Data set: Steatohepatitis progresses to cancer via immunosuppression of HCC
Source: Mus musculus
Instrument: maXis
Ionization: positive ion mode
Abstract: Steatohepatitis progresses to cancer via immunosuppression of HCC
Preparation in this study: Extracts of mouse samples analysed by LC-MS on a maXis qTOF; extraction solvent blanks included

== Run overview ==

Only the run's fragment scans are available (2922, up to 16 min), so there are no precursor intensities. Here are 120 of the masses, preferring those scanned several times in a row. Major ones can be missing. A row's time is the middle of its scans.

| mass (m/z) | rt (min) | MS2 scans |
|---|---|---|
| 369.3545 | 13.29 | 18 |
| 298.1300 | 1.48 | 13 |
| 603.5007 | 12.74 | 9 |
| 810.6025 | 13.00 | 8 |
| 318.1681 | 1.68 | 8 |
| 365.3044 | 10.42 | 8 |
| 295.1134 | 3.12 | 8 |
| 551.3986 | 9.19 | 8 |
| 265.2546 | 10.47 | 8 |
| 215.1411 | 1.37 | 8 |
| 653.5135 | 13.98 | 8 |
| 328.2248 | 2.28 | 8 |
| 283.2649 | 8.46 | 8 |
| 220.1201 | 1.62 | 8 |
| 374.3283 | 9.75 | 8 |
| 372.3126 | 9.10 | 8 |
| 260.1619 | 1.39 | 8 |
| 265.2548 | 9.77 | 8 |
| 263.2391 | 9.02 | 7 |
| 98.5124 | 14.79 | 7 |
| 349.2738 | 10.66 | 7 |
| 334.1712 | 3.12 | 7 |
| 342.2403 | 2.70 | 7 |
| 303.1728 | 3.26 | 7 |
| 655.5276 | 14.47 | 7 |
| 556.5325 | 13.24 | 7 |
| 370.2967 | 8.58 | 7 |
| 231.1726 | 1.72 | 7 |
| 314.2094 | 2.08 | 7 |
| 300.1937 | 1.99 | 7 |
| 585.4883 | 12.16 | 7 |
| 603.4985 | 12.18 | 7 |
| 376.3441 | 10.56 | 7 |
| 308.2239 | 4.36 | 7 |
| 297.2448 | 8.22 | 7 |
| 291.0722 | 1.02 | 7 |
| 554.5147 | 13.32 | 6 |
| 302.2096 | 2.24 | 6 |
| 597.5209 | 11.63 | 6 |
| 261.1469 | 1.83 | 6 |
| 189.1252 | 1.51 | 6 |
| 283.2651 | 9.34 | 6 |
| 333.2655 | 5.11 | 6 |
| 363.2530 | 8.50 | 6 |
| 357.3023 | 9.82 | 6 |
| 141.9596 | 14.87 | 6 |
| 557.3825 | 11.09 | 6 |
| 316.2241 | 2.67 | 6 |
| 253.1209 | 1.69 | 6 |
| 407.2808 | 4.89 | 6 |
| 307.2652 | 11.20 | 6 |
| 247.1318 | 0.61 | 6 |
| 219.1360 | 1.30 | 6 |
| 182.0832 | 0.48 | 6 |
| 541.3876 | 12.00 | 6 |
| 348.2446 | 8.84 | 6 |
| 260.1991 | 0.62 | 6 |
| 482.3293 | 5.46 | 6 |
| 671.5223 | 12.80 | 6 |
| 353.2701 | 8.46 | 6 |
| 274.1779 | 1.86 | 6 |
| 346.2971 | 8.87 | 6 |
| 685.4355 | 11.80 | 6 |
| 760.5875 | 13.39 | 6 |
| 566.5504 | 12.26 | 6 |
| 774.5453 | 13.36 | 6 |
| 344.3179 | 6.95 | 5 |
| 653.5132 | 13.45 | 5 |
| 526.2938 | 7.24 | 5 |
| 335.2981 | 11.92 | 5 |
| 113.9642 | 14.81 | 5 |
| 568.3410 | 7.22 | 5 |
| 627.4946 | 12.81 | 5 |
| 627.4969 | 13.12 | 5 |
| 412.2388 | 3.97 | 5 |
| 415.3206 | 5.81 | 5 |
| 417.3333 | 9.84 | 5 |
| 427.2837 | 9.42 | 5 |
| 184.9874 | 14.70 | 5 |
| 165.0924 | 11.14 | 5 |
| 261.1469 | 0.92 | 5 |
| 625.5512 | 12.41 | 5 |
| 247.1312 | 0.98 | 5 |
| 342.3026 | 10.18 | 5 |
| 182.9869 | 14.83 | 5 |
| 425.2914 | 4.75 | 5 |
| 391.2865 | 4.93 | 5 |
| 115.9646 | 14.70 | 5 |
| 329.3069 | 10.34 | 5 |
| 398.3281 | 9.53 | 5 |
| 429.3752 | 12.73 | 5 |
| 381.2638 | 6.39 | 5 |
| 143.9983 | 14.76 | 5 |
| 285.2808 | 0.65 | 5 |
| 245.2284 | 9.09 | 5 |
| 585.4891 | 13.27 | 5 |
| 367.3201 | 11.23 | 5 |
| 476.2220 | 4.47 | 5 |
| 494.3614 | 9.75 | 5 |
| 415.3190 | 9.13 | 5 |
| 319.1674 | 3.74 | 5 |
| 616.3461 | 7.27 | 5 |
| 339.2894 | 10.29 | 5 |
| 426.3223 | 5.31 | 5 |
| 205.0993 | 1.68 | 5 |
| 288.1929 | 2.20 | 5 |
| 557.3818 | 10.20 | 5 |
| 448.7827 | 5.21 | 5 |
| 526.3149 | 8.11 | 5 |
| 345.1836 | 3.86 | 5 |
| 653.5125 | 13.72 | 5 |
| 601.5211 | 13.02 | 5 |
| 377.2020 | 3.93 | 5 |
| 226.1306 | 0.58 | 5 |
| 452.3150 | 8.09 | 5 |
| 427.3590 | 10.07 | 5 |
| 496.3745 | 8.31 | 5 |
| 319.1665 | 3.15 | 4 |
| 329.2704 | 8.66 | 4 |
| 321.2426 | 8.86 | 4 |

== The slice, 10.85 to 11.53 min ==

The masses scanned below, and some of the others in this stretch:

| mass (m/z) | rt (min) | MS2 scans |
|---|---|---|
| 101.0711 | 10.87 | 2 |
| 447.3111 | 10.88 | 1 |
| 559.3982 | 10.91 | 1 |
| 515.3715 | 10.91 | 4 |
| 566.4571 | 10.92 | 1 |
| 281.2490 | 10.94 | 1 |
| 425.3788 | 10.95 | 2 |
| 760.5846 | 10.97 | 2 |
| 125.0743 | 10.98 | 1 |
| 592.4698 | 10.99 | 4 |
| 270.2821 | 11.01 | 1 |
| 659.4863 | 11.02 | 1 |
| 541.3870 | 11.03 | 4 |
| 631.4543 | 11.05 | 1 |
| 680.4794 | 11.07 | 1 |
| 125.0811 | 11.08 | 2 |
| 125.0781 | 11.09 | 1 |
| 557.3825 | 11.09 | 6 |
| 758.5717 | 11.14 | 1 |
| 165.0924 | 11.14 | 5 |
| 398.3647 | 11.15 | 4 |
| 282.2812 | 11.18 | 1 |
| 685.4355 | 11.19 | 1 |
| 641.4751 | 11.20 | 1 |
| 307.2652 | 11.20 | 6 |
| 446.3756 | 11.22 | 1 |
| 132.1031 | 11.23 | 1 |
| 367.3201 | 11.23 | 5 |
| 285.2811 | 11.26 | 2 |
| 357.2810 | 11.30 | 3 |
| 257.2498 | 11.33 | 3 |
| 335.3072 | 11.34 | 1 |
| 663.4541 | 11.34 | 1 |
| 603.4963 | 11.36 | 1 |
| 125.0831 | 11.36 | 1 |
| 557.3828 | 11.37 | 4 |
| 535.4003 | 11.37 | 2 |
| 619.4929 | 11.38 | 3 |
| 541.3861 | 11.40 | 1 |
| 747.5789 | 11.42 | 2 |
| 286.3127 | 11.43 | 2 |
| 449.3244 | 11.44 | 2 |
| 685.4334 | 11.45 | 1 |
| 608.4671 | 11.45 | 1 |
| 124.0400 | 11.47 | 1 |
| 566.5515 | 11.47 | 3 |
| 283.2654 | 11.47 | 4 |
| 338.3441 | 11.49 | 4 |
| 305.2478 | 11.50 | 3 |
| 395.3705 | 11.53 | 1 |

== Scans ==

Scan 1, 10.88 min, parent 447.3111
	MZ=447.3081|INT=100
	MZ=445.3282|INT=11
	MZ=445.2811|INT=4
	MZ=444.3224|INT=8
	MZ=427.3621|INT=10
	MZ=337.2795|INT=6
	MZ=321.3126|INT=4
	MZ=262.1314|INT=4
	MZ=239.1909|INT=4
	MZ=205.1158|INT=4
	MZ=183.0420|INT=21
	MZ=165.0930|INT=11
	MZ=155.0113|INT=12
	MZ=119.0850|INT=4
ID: Ion formula probably C27H43O5+. This scan alone may not settle the call.

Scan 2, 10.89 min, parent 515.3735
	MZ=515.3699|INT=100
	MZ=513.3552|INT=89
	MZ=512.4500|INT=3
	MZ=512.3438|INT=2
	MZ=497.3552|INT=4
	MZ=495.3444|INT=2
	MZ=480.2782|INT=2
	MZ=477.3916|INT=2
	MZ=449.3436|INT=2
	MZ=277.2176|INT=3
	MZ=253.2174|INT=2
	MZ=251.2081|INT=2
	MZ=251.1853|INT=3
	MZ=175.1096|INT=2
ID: Ion formula probably C30H52NaO5+. This scan alone may not settle the call.

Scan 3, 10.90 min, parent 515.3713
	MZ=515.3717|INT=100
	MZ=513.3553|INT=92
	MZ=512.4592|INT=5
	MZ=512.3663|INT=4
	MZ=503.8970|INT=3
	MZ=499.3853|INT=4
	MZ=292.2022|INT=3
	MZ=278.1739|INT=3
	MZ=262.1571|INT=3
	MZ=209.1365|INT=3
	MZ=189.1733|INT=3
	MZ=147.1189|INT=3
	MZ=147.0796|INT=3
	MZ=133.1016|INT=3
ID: Ion formula probably C30H52NaO5+. This scan alone may not settle the call.

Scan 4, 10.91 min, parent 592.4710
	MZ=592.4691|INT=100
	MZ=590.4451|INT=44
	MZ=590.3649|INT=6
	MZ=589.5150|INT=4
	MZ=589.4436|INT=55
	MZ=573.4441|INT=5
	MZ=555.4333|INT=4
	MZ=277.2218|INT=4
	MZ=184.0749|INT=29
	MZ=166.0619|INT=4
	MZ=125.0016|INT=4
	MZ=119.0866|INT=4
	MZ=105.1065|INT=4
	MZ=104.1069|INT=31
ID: Ion formula probably C32H67NO6P+.

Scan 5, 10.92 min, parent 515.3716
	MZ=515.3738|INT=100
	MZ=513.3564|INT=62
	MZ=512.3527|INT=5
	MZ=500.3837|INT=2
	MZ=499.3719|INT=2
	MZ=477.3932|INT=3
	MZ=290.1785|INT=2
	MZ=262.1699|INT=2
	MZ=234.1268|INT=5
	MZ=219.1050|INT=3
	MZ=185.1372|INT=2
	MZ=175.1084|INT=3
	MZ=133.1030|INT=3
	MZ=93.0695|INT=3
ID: Ion formula probably C30H52NaO5+. This scan alone may not settle the call.

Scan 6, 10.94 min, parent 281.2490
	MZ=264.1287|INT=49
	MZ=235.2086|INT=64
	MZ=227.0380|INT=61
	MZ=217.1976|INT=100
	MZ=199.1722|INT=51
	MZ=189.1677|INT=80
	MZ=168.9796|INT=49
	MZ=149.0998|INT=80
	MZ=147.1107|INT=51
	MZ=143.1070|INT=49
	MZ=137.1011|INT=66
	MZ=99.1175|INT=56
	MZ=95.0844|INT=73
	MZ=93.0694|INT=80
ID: Ion C18H33O2+, likely [M+H]+ of C18H32O2; structure open. Much of the strong signal is not assigned to this ion.

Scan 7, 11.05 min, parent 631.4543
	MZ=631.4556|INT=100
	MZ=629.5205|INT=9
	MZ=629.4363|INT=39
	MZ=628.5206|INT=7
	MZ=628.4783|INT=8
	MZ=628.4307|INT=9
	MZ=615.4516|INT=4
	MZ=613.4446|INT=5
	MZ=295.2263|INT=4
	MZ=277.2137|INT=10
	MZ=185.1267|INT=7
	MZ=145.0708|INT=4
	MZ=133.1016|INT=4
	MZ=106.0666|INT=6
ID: Losses from the precursor: H2O to 613.4446. Fragments with one fitting formula: 133.1016 C10H13+, 106.0666 C7H8N+.

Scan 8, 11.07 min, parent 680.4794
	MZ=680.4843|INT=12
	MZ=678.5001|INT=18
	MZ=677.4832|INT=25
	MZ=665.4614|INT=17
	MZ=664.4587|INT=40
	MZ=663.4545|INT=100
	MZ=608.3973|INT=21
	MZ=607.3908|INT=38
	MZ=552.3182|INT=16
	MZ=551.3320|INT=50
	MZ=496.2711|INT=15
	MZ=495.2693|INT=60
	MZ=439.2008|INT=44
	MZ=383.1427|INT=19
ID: Likely Tris(2,4-di-tert-butylphenyl)phosphate, CC(C)(C)c1ccc(OP(=O)(Oc2ccc(C(C)(C)C)cc2C(C)(C)C)Oc2ccc(C(C)(C)C)cc2C(C)(C)C)c(C(C)(C)C)c1 (C42H63O4P, [M+NH4]+). Confidence 0.77.
Peaks:
  383.1427 C22H24O4P+
  495.2693 C30H40O4P+
  551.3320 C34H48O4P+
  607.3908 C38H56O4P+ loss of C4H11N
  663.4545 C42H64O4P+ loss of NH3
  680.4843 C42H67NO4P+ (precursor)
Candidates for C42H63O4P [M+NH4]+, with the chance of each:
  0.77 Tris(2,4-di-tert-butylphenyl)phosphate, CC(C)(C)c1ccc(OP(=O)(Oc2ccc(C(C)(C)C)cc2C(C)(C)C)Oc2ccc(C(C)(C)C)cc2C(C)(C)C)c(C(C)(C)C)c1
  0.23 none of these

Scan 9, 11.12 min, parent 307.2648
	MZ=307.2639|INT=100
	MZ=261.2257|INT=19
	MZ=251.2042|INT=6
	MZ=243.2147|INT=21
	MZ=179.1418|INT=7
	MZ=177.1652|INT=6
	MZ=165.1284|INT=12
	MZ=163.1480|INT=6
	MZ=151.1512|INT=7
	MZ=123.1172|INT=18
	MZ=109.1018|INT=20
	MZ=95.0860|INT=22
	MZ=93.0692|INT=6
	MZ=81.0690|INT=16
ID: Ion formula C20H35O2+; adduct and structure open. Confidence 1.00. Class: Fatty Acyls.
Peaks:
  81.0690 C6H9+
  93.0692 C7H9+
  95.0860 C7H11+
  109.1018 C8H13+
  123.1172 C9H15+
  163.1480 C12H19+
  165.1284 C11H17O+
  177.1652 C13H21+
  307.2639 C20H35O2+ (precursor)

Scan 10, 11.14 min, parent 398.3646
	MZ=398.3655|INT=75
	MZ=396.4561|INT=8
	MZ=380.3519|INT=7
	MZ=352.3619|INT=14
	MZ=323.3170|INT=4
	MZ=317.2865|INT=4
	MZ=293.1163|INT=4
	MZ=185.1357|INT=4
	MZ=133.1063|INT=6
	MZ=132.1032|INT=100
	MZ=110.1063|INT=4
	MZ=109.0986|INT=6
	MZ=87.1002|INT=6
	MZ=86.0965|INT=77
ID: Ion C24H48NO3+, likely [M+H]+ of C24H47NO3; structure open. Confidence 0.95.
Peaks:
  86.0965 C5H12N+
  132.1032 C6H14NO2+
  352.3619 C23H46NO+ loss of CH2O2
  380.3519 C24H46NO2+ loss of H2O
  398.3655 C24H48NO3+ (precursor)
Candidates for C24H47NO3 [M+H]+, with the chance of each:
  0.35 4-methyl-2-(octadecanoylamino)pentanoic acid, CCCCCCCCCCCCCCCCCC(=O)NC(CC(C)C)C(=O)O
  0.05 3-methyl-2-(octadecanoylamino)pentanoic acid, CCCCCCCCCCCCCCCCCC(=O)NC(C(=O)O)C(C)CC
  0.60 none of these

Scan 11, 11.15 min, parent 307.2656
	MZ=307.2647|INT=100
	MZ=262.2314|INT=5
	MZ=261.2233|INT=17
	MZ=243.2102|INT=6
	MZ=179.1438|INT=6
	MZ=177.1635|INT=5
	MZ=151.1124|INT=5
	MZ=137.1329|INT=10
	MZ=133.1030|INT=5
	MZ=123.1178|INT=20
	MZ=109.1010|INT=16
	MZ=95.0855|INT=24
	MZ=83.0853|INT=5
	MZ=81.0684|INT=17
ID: Level 3: C20H34O2 | [M+H]+ | FA 18:3 ethyl ester or isomer. The chain is known only by its carbons and double bonds.
Peaks:
  83.0853 C6H11+
  95.0855 C7H11+
  109.1010 C8H13+
  123.1178 C9H15+
  137.1329 C10H17+
  151.1124 C10H15O+
  177.1635 C13H21+
  179.1438 C12H19O+
  243.2102 C18H27+
  261.2233 C18H29O+ loss of C2H6O
  307.2647 C20H35O2+ (precursor)

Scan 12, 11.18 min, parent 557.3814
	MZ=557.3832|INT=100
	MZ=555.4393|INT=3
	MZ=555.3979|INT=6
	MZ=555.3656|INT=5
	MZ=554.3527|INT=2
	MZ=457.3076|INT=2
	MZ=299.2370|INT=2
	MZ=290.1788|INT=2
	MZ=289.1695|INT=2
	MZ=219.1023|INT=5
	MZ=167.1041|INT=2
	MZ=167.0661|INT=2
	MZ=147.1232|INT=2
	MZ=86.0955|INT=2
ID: Fragments with one fitting formula: 86.0955 C5H12N+. Often a marker: 86.0955 (leucine or isoleucine immonium); isomers are possible.

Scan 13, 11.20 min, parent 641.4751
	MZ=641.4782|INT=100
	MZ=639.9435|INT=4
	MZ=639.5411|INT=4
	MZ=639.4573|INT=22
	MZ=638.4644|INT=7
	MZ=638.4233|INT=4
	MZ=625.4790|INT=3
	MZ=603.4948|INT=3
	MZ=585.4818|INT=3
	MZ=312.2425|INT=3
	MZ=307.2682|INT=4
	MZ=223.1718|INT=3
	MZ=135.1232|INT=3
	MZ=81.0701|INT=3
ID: Ion formula probably C40H65O6+. This scan alone may not settle the call.

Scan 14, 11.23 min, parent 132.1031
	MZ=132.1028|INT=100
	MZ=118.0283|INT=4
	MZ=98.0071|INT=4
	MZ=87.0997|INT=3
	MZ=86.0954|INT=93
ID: Ion C6H14NO2+, likely [M+H]+ of C6H13NO2; structure open. Confidence 0.95.
Peaks:
  86.0954 C5H12N+ loss of CH2O2
  132.1028 C6H14NO2+ (precursor)
Candidates for C6H13NO2 [M+H]+, with the chance of each:
  0.30 Leucine, CC(C)CC(N)C(=O)O
  0.70 none of these

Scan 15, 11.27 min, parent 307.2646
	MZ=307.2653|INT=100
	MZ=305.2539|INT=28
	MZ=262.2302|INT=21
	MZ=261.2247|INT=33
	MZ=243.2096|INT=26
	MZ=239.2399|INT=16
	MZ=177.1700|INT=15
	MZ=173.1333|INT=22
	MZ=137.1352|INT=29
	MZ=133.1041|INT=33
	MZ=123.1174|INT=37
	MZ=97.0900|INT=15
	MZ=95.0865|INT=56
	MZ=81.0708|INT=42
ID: Tentatively the lipid FA 18:3 ethyl ester (C20H34O2, [M+H]+).

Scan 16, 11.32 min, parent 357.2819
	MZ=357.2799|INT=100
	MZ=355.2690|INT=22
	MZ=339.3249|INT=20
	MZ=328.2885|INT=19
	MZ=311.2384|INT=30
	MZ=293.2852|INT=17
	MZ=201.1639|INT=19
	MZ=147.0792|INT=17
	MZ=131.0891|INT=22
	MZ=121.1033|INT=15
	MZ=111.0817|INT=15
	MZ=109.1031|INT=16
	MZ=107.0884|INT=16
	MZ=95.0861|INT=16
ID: Ion formula C24H37O2+; adduct and structure open. This scan alone may not settle the call.

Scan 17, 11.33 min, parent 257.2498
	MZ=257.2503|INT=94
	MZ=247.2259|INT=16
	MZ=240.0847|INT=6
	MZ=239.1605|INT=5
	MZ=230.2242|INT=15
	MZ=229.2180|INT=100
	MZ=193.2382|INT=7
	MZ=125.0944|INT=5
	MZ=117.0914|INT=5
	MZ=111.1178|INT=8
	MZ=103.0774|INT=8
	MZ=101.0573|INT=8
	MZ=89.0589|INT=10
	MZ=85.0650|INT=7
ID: [M+H]+ of C16H32O2; a weak lead is Ethyl myristate, CCCCCCCCCCCCCC(=O)OCC or something close to it. Confidence 0.67. Class: Fatty Acyls.
Peaks:
  85.0650 C5H9O+
  111.1178 C8H15+
  117.0914 C6H13O2+
  229.2180 C14H29O2+ loss of C2H4
  257.2503 C16H33O2+ (precursor)

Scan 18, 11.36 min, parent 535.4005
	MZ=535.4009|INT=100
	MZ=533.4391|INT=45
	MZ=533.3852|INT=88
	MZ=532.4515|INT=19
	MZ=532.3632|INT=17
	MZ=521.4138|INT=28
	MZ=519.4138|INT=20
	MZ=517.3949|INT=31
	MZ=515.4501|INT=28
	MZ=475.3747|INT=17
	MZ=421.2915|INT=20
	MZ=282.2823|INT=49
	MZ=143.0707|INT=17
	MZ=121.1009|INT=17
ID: Ion formula probably C32H55O6+.

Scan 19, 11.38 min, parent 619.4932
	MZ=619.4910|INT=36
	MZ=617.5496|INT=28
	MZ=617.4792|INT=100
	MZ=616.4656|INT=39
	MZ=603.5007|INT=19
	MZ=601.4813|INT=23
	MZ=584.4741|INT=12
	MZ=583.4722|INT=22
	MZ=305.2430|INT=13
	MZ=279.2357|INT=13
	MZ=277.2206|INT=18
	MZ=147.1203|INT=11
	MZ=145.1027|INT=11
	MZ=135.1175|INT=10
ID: Ion formula probably C38H67O6+.

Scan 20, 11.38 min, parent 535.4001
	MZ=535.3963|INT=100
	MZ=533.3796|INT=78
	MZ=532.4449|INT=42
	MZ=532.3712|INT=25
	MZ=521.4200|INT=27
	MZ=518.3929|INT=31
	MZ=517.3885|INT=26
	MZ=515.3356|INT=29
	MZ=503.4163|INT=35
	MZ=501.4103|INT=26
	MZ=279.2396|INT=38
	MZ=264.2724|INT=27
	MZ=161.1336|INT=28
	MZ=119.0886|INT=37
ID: Losses from the precursor: H2O to 517.3885, H2S to 501.4103. Fragments with one fitting formula: 161.1336 C12H17+.

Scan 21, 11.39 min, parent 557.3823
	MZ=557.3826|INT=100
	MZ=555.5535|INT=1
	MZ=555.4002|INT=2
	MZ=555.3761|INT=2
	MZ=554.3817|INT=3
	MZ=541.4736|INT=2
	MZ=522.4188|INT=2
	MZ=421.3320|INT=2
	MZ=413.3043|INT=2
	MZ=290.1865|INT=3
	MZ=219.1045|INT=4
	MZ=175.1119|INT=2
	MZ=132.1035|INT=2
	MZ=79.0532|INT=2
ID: Fragments with one fitting formula: 132.1035 C6H14NO2+.

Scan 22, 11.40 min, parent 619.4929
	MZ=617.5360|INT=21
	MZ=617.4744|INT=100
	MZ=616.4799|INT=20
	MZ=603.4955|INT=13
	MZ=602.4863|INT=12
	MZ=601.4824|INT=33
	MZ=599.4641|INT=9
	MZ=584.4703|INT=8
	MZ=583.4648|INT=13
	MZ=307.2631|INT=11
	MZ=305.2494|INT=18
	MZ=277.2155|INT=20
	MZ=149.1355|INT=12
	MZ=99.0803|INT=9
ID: Ion formula C38H67O6+; adduct and structure open. This scan alone may not settle the call.

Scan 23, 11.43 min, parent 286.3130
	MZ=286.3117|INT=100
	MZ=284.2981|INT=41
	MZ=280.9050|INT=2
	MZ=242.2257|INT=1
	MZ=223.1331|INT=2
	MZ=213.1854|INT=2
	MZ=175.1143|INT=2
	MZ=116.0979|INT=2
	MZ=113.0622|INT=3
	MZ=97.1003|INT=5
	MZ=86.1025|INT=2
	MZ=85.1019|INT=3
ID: Ion formula probably C18H40NO+. This scan alone may not settle the call.

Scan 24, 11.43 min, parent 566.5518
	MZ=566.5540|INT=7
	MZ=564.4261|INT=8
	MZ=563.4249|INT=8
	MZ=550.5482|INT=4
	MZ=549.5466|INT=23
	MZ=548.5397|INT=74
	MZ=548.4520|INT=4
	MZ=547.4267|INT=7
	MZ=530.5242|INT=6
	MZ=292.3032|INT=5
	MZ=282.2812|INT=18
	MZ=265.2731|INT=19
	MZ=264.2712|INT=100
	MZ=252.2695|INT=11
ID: Cer 18:1;O2/18:0, C36H71NO3, [M+H]+; ceramide by its class-specific fragments.
Peaks:
  252.2695 C17H34N+
  264.2712 C18H34N+
  282.2812 C18H36NO+
  292.3032 C20H38N+
  548.5397 C36H70NO2+ loss of H2O
  566.5540 C36H72NO3+ (precursor)

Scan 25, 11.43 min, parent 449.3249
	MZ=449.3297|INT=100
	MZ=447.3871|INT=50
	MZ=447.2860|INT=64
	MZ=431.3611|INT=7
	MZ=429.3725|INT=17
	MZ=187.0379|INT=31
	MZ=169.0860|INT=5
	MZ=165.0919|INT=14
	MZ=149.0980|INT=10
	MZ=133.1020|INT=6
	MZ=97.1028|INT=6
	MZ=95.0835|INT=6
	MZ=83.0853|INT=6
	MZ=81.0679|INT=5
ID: Ion formula probably C25H46NaO5+. This ion alone may not settle the call.

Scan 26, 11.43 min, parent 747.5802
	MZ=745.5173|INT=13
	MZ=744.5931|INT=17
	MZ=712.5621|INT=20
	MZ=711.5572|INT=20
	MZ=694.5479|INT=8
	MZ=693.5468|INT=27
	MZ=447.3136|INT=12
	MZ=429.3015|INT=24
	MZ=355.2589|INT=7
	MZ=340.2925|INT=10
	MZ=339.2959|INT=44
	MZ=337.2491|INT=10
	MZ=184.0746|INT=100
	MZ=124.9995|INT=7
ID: Losses from the precursor: 2 H2O to 711.5572, 3 H2O to 693.5468.

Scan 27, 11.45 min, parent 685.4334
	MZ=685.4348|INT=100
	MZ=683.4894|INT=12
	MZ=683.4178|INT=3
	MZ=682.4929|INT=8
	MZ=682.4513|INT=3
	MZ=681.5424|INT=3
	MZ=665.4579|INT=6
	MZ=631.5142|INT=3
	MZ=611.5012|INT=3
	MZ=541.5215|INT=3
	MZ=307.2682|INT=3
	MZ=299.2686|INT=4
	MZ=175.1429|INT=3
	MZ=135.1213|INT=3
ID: Ion formula probably C42H63NaO4P+. This ion alone may not settle the call.

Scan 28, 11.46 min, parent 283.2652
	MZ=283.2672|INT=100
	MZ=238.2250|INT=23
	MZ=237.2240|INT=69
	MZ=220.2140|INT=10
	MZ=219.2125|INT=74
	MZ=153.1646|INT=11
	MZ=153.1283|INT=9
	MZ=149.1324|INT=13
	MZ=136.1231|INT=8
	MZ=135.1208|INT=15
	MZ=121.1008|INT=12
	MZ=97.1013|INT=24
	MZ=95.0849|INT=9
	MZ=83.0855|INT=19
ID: Losses from the precursor: C2H6O to 237.2240. Formula candidates: C18H35O2+ 0.63. Top candidate: [M+H]+ of C18H34O2. If C18H35O2+: peaks explained: 237.2240 C16H29O+, 219.2125 C16H27+, 153.1646 C11H21+, 153.1283 C10H17O+, 149.1324 C11H17+, 121.1008 C9H13+, 97.1013 C7H13+, 95.0849 C7H11+, 83.0855 C6H11+.

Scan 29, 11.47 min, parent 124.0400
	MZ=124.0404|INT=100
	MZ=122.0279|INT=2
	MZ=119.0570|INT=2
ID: Ion formula probably C6H6NO2+. This scan alone may not settle the call.

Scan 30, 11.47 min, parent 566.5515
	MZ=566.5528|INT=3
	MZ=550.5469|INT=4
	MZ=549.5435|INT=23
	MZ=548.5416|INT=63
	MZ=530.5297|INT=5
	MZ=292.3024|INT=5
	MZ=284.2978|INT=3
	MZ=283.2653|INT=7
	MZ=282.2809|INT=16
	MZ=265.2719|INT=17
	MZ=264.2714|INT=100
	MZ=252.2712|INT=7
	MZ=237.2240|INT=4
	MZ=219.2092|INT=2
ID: Fragments are those of a ceramide. Mass fits Cer 18:1;O2/18:0, C36H71NO3, as [M+H]+.
Peaks:
  237.2240 C16H29O+
  252.2712 C17H34N+
  264.2714 C18H34N+
  282.2809 C18H36NO+
  283.2653 C18H35O2+
  292.3024 C20H38N+
  530.5297 C36H68NO+ loss of 2 H2O
  548.5416 C36H70NO2+ loss of H2O
  566.5528 C36H72NO3+ (precursor)

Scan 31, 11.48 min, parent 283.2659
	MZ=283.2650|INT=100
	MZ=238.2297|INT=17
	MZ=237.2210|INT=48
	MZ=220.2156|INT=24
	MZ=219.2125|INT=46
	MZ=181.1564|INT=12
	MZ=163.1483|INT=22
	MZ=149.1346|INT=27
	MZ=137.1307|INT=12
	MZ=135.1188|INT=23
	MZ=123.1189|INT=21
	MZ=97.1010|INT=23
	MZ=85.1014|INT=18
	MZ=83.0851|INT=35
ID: Ion formula C18H35O2+; adduct and structure open. Possibly formed in the source. Confidence 1.00.
Peaks:
  83.0851 C6H11+
  85.1014 C6H13+
  97.1010 C7H13+
  135.1188 C10H15+
  219.2125 C16H27+
  237.2210 C16H29O+ loss of C2H6O
  283.2650 C18H35O2+ (precursor)

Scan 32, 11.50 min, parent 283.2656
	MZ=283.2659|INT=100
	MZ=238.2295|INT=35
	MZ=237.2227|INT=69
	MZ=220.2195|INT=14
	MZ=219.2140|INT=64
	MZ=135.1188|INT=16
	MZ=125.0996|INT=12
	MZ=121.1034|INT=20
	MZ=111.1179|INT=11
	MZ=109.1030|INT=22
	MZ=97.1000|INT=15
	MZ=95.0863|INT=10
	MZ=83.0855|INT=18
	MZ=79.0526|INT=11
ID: Ion C18H35O2+, likely [M+H]+ of C18H34O2; structure open. Confidence 0.84.
Peaks:
  83.0855 C6H11+
  95.0863 C7H11+
  109.1030 C8H13+
  111.1179 C8H15+
  135.1188 C10H15+
  237.2227 C16H29O+ loss of C2H6O
  283.2659 C18H35O2+ (precursor)

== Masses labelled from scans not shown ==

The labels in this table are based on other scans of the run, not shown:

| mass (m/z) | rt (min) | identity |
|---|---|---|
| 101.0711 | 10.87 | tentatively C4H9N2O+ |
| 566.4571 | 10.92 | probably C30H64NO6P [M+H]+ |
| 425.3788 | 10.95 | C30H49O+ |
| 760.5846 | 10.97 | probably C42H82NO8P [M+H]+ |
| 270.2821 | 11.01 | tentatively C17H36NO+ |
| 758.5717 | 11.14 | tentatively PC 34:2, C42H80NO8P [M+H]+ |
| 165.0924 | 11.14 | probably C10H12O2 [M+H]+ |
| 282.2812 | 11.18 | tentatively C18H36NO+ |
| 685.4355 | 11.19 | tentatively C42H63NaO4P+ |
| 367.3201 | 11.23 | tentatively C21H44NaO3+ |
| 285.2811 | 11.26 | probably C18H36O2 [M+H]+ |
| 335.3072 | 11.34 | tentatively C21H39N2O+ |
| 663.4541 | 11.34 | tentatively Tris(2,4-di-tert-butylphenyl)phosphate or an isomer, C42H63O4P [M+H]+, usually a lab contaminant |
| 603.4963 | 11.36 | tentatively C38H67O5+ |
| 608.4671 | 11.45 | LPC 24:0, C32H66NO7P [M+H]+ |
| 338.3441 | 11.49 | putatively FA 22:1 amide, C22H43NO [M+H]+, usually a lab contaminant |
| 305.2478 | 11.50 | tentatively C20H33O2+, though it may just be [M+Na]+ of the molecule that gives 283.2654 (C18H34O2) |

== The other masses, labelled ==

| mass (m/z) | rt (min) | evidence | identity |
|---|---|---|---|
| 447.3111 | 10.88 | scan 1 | tentatively C27H43O5+ |
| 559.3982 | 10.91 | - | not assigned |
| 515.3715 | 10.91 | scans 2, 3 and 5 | tentatively C30H52NaO5+ |
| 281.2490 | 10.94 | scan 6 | probably C18H32O2 [M+H]+ (the spectrum may be mixed) |
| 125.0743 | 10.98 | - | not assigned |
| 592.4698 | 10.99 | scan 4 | tentatively C32H67NO6P+ |
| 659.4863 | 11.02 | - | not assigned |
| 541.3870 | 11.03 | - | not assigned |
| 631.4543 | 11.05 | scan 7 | not assigned |
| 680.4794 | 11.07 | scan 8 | likely Tris(2,4-di-tert-butylphenyl)phosphate, C42H63O4P [M+NH4]+, usually a lab contaminant |
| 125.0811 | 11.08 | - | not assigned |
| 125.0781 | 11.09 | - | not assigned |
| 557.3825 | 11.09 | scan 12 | not assigned |
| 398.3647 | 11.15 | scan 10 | probably C24H47NO3 [M+H]+ |
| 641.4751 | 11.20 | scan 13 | tentatively C40H65O6+ |
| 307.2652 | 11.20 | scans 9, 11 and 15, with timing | tentatively FA 18:3 ethyl ester or an isomer, C20H34O2 [M+H]+, though it may just be [M+Na]+ of the molecule that gives 285.2811 (C18H36O2) |
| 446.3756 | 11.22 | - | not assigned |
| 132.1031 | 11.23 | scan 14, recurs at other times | probably C6H13NO2 [M+H]+ (perhaps background, or a peak's tail) |
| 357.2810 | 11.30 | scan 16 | probably C24H37O2+ |
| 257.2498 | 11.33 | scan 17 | tentatively Ethyl myristate or an isomer, C16H32O2 [M+H]+ |
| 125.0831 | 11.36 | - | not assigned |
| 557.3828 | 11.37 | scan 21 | not assigned |
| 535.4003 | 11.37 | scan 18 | tentatively C32H55O6+ |
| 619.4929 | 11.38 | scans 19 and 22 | tentatively C38H67O6+ |
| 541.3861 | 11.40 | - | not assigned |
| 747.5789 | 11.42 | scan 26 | not assigned |
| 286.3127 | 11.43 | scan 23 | tentatively C18H40NO+ |
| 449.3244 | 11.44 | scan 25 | tentatively C25H46NaO5+ |
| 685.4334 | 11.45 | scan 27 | tentatively C42H63NaO4P+ |
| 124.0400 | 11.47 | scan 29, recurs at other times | tentatively C6H6NO2+ (perhaps background, or a peak's tail) |
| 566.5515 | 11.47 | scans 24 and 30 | Cer 18:1;O2/18:0, C36H71NO3 [M+H]+ |
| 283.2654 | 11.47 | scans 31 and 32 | probably C18H34O2 [M+H]+ |
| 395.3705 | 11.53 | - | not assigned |